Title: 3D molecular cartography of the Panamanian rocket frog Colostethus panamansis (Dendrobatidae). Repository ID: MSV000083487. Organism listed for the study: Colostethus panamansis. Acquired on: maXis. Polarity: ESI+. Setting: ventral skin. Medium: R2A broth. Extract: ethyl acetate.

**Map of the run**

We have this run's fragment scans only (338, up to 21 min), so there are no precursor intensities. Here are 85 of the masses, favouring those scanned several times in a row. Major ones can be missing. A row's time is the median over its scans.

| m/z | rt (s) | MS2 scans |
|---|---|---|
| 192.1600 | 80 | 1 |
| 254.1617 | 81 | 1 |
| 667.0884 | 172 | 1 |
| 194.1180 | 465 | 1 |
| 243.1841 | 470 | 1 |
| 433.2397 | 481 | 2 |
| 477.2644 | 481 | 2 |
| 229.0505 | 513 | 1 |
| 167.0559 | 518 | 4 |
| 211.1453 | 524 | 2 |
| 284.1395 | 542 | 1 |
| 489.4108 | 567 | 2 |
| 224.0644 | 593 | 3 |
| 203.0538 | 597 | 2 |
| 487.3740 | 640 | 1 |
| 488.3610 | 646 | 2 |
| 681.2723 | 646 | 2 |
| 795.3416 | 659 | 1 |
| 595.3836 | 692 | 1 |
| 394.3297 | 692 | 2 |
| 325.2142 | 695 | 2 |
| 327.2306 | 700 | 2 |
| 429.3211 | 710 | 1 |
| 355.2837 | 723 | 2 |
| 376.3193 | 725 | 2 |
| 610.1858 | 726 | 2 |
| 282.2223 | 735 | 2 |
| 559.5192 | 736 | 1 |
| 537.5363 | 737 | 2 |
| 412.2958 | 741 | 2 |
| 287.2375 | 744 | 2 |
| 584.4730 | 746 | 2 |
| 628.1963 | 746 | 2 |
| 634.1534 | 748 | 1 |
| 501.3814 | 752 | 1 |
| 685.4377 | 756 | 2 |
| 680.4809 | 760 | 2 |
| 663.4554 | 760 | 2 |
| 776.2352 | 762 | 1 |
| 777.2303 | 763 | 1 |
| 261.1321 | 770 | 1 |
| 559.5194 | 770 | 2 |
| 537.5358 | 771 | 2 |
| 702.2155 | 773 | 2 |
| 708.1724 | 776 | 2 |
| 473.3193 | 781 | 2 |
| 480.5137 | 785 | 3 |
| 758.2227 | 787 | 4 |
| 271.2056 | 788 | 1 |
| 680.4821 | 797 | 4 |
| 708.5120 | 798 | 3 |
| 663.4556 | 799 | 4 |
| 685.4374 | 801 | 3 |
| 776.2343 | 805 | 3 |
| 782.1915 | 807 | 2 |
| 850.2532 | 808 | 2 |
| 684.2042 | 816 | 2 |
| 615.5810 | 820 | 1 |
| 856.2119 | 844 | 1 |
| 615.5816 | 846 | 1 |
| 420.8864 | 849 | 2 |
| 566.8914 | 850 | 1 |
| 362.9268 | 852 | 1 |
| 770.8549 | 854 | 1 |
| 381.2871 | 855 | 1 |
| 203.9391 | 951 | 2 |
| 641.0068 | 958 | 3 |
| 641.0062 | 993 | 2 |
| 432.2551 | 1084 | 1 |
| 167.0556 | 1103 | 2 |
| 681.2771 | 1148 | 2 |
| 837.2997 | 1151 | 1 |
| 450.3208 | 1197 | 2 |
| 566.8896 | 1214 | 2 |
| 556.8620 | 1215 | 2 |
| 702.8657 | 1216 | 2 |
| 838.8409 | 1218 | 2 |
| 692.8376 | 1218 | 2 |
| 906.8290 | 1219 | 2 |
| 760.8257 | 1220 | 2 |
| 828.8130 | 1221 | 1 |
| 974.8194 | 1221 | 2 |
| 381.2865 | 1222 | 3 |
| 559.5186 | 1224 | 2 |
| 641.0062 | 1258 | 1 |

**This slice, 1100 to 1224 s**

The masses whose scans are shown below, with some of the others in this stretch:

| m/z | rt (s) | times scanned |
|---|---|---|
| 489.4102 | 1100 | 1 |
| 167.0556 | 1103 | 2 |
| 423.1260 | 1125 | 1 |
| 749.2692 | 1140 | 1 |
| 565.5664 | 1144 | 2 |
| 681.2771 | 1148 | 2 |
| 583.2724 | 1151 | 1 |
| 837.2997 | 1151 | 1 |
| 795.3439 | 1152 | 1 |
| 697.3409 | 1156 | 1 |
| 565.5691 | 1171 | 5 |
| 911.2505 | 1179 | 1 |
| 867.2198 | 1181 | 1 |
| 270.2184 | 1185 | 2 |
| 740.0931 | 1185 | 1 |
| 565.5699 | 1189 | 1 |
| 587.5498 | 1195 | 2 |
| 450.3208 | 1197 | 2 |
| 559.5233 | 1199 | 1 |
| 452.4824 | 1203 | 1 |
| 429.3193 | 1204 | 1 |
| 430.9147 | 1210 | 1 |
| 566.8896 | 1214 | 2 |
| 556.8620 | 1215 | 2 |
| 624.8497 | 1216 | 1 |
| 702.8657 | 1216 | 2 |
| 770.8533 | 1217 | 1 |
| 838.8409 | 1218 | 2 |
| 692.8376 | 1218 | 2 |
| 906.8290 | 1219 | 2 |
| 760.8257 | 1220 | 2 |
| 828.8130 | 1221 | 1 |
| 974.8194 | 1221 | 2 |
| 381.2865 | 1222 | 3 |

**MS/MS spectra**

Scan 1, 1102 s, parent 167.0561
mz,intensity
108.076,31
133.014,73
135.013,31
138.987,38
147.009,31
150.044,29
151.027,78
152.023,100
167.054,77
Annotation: Ion formula probably C5H11O6+. This scan alone may not settle the call. Some main peaks are unassigned, so the spectrum may be mixed.

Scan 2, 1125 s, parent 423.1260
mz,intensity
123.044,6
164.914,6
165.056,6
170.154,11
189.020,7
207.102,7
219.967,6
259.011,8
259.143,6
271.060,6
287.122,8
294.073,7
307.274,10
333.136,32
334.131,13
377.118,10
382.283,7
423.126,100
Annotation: Mass differences fit CH2O2 to 377.118. Candidate ion formulas, none certain: C19H23N2O7S+ 0.08.

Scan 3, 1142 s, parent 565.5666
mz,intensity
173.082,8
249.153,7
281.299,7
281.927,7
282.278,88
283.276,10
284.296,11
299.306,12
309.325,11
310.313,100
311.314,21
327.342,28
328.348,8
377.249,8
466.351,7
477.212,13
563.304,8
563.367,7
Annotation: [M+H]+ of C36H72N2O2; probably N-[2-(hexadecanoylamino)ethyl]octadecanamide, CCCCCCCCCCCCCCCCCC(=O)NCCNC(=O)CCCCCCCCCCCCCCC or a near isomer. Estimated probability 0.73. Class: Fatty Acyls. This scan alone may not settle the call.
Peak assignments: 282.278 C18H36NO+ | 283.276 C17H35N2O+ | 284.296 C18H38NO+ | 299.306 C18H39N2O+ | 309.325 C20H41N2+ | 310.313 C20H40NO+

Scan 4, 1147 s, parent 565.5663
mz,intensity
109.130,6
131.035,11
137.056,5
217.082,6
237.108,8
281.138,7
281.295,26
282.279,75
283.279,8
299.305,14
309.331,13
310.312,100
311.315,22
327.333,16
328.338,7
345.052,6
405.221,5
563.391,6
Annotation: [M+H]+ of C36H72N2O2; a weak lead is N-[2-(hexadecanoylamino)ethyl]octadecanamide, CCCCCCCCCCCCCCCCCC(=O)NCCNC(=O)CCCCCCCCCCCCCCC or something close to it. Estimated probability 0.52. Class: Fatty Acyls.
Peak assignments: 281.295 C18H37N2+ | 282.279 C18H36NO+ | 299.305 C18H39N2O+ | 310.312 C20H40NO+
Ranked candidates for C36H72N2O2 [M+H]+: N-[2-(hexadecanoylamino)ethyl]octadecanamide, CCCCCCCCCCCCCCCCCC(=O)NCCNC(=O)CCCCCCCCCCCCCCC, p=0.43 | something else, p=0.57

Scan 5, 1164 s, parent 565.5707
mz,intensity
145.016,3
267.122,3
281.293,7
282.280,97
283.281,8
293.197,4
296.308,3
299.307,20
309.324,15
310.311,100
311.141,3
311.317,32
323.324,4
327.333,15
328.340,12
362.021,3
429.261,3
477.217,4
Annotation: [M+H]+ of C36H72N2O2; a weak lead is N-[2-(hexadecanoylamino)ethyl]octadecanamide, CCCCCCCCCCCCCCCCCC(=O)NCCNC(=O)CCCCCCCCCCCCCCC or something close to it. Estimated probability 0.52.
Peak assignments: 281.293 C18H37N2+ | 282.280 C18H36NO+ | 299.307 C18H39N2O+ | 309.324 C20H41N2+ | 310.311 C20H40NO+ | 327.333 C20H43N2O+
Ranked candidates for C36H72N2O2 [M+H]+: N-[2-(hexadecanoylamino)ethyl]octadecanamide, CCCCCCCCCCCCCCCCCC(=O)NCCNC(=O)CCCCCCCCCCCCCCC, p=0.41 | something else, p=0.59

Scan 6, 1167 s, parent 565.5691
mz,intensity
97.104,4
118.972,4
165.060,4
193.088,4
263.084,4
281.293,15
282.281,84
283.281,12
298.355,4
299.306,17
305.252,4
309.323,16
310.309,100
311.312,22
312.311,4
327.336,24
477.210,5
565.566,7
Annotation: [M+H]+ of C36H72N2O2; a weak lead is N-[2-(hexadecanoylamino)ethyl]octadecanamide, CCCCCCCCCCCCCCCCCC(=O)NCCNC(=O)CCCCCCCCCCCCCCC or something close to it. Estimated probability 0.52.
Peak assignments: 281.293 C18H37N2+ | 282.281 C18H36NO+ | 299.306 C18H39N2O+ | 309.323 C20H41N2+ | 310.309 C20H40NO+ | 327.336 C20H43N2O+ | 565.566 C36H73N2O2+ (precursor)
Ranked candidates for C36H72N2O2 [M+H]+: N-[2-(hexadecanoylamino)ethyl]octadecanamide, CCCCCCCCCCCCCCCCCC(=O)NCCNC(=O)CCCCCCCCCCCCCCC, p=0.41 | something else, p=0.59

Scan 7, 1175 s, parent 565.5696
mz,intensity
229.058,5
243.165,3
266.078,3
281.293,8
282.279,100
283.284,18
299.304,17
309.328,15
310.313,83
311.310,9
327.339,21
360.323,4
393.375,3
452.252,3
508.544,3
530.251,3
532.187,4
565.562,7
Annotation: [M+H]+ of C36H72N2O2; a weak lead is N-[2-(hexadecanoylamino)ethyl]octadecanamide, CCCCCCCCCCCCCCCCCC(=O)NCCNC(=O)CCCCCCCCCCCCCCC or something close to it. Estimated probability 0.52.
Peak assignments: 281.293 C18H37N2+ | 282.279 C18H36NO+ | 299.304 C18H39N2O+ | 309.328 C20H41N2+ | 310.313 C20H40NO+ | 327.339 C20H43N2O+ | 565.562 C36H73N2O2+ (precursor)
Ranked candidates for C36H72N2O2 [M+H]+: N-[2-(hexadecanoylamino)ethyl]octadecanamide, CCCCCCCCCCCCCCCCCC(=O)NCCNC(=O)CCCCCCCCCCCCCCC, p=0.42 | something else, p=0.58

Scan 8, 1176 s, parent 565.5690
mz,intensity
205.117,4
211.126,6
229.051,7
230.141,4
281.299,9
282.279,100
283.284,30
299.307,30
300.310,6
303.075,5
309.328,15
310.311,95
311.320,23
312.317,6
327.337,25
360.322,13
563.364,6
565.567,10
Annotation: [M+H]+ of C36H72N2O2; a weak lead is N-[2-(hexadecanoylamino)ethyl]octadecanamide, CCCCCCCCCCCCCCCCCC(=O)NCCNC(=O)CCCCCCCCCCCCCCC or something close to it. This scan alone may not settle the call. Estimated probability 0.69.
Peak assignments: 282.279 C18H36NO+ | 299.307 C18H39N2O+ | 309.328 C20H41N2+ | 310.311 C20H40NO+ | 327.337 C20H43N2O+ | 565.567 C36H73N2O2+ (precursor)

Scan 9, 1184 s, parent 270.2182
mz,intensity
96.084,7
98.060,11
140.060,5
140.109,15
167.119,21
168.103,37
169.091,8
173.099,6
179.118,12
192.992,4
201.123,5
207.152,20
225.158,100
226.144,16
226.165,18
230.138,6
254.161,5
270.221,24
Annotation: Ion formula probably C14H28N3O2+. This scan alone may not settle the call. Estimated probability 0.85.
Peak assignments: 98.060 C5H8NO+ | 140.109 C8H14NO+ | 167.119 C9H15N2O+ | 168.103 C9H14NO2+ | 225.158 C12H21N2O2+ loss of C2H7N | 270.221 C14H28N3O2+ (precursor)

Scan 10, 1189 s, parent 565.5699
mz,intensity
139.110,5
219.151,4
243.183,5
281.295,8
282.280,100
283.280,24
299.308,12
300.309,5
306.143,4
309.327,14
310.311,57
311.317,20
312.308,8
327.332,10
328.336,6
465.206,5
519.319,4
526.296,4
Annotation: [M+H]+ of C36H72N2O2; a weak lead is N-[2-(hexadecanoylamino)ethyl]octadecanamide, CCCCCCCCCCCCCCCCCC(=O)NCCNC(=O)CCCCCCCCCCCCCCC or something close to it. This scan alone may not settle the call. Estimated probability 0.68.
Peak assignments: 139.110 C9H15O+ | 281.295 C18H37N2+ | 282.280 C18H36NO+ | 299.308 C18H39N2O+ | 309.327 C20H41N2+ | 310.311 C20H40NO+

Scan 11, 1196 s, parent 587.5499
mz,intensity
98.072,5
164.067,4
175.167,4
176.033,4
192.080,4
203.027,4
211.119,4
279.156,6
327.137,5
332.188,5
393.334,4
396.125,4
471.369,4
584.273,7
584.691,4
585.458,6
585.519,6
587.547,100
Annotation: Ion formula C36H72N2NaO2+; adduct and structure open. This ion alone may not settle the call.

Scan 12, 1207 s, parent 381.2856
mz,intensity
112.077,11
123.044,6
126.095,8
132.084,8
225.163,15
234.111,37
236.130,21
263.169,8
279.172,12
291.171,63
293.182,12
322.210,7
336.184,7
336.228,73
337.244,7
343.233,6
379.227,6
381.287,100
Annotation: Ion formula probably C20H37N4O3+. This scan alone may not settle the call.

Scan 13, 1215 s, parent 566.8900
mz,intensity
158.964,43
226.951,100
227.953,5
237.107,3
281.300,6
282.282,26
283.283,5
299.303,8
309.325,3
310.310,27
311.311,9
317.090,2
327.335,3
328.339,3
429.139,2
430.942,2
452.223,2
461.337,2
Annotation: Reads as salt cluster ion. Estimated probability 0.82.

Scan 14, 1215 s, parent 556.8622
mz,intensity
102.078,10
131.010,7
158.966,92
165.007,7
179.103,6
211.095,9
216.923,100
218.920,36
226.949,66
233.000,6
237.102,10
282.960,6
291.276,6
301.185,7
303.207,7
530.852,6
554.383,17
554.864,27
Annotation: Reads as inorganic or metal-containing ion. Estimated probability 0.80.

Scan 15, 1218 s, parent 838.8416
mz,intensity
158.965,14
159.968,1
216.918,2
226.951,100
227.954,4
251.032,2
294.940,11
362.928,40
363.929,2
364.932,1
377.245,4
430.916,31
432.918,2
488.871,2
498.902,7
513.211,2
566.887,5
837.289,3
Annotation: Reads as salt cluster ion. Estimated probability 0.89.

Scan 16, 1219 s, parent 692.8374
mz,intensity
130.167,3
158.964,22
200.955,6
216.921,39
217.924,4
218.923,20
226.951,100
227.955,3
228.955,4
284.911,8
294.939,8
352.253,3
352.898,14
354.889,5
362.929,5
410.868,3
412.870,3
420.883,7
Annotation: Reads as inorganic or metal-containing ion. Estimated probability 0.80.

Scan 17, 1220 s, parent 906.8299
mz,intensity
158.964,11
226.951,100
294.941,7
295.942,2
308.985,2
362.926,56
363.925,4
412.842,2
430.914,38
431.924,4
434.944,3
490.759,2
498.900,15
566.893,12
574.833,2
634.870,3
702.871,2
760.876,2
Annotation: Reads as salt cluster ion. Estimated probability 0.90.

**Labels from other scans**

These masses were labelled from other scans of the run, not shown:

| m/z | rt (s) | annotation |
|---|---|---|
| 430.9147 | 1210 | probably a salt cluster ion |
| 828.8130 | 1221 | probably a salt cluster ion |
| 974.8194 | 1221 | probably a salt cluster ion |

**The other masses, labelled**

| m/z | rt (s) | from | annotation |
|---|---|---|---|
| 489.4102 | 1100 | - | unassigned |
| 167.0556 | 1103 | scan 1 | tentatively C5H11O6+ (the spectrum may be mixed) |
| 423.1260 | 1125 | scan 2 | unassigned |
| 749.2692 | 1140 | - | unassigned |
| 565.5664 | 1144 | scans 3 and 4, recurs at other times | likely N-[2-(hexadecanoylamino)ethyl]octadecanamide or an isomer, C36H72N2O2 [M+H]+, usually a lab contaminant (perhaps background, or a peak's tail) |
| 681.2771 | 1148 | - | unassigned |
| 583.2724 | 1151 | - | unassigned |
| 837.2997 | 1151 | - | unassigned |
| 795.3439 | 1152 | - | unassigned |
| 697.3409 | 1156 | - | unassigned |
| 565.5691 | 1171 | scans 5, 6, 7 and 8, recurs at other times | tentatively N-[2-(hexadecanoylamino)ethyl]octadecanamide or an isomer, C36H72N2O2 [M+H]+, usually a lab contaminant (perhaps background, or a peak's tail) |
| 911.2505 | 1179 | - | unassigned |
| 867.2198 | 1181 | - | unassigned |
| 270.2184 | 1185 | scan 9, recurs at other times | tentatively C14H28N3O2+ (perhaps background, or a peak's tail) |
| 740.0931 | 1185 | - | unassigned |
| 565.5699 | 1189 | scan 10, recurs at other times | tentatively N-[2-(hexadecanoylamino)ethyl]octadecanamide or an isomer, C36H72N2O2 [M+H]+, usually a lab contaminant (perhaps background, or a peak's tail) |
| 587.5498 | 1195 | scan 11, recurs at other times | probably C36H72N2NaO2+ (perhaps background, or a peak's tail) |
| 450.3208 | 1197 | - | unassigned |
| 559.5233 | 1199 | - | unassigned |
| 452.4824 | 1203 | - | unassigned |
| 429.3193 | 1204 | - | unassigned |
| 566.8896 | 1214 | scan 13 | probably a salt cluster ion |
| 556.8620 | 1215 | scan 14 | probably an inorganic or metal-containing ion |
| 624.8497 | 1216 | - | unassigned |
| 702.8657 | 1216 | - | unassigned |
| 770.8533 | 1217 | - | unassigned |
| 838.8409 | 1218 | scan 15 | probably a salt cluster ion |
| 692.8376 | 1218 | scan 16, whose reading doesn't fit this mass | unassigned |
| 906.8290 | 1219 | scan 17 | probably a salt cluster ion |
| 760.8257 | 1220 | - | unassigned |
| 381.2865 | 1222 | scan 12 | tentatively C20H37N4O3+ |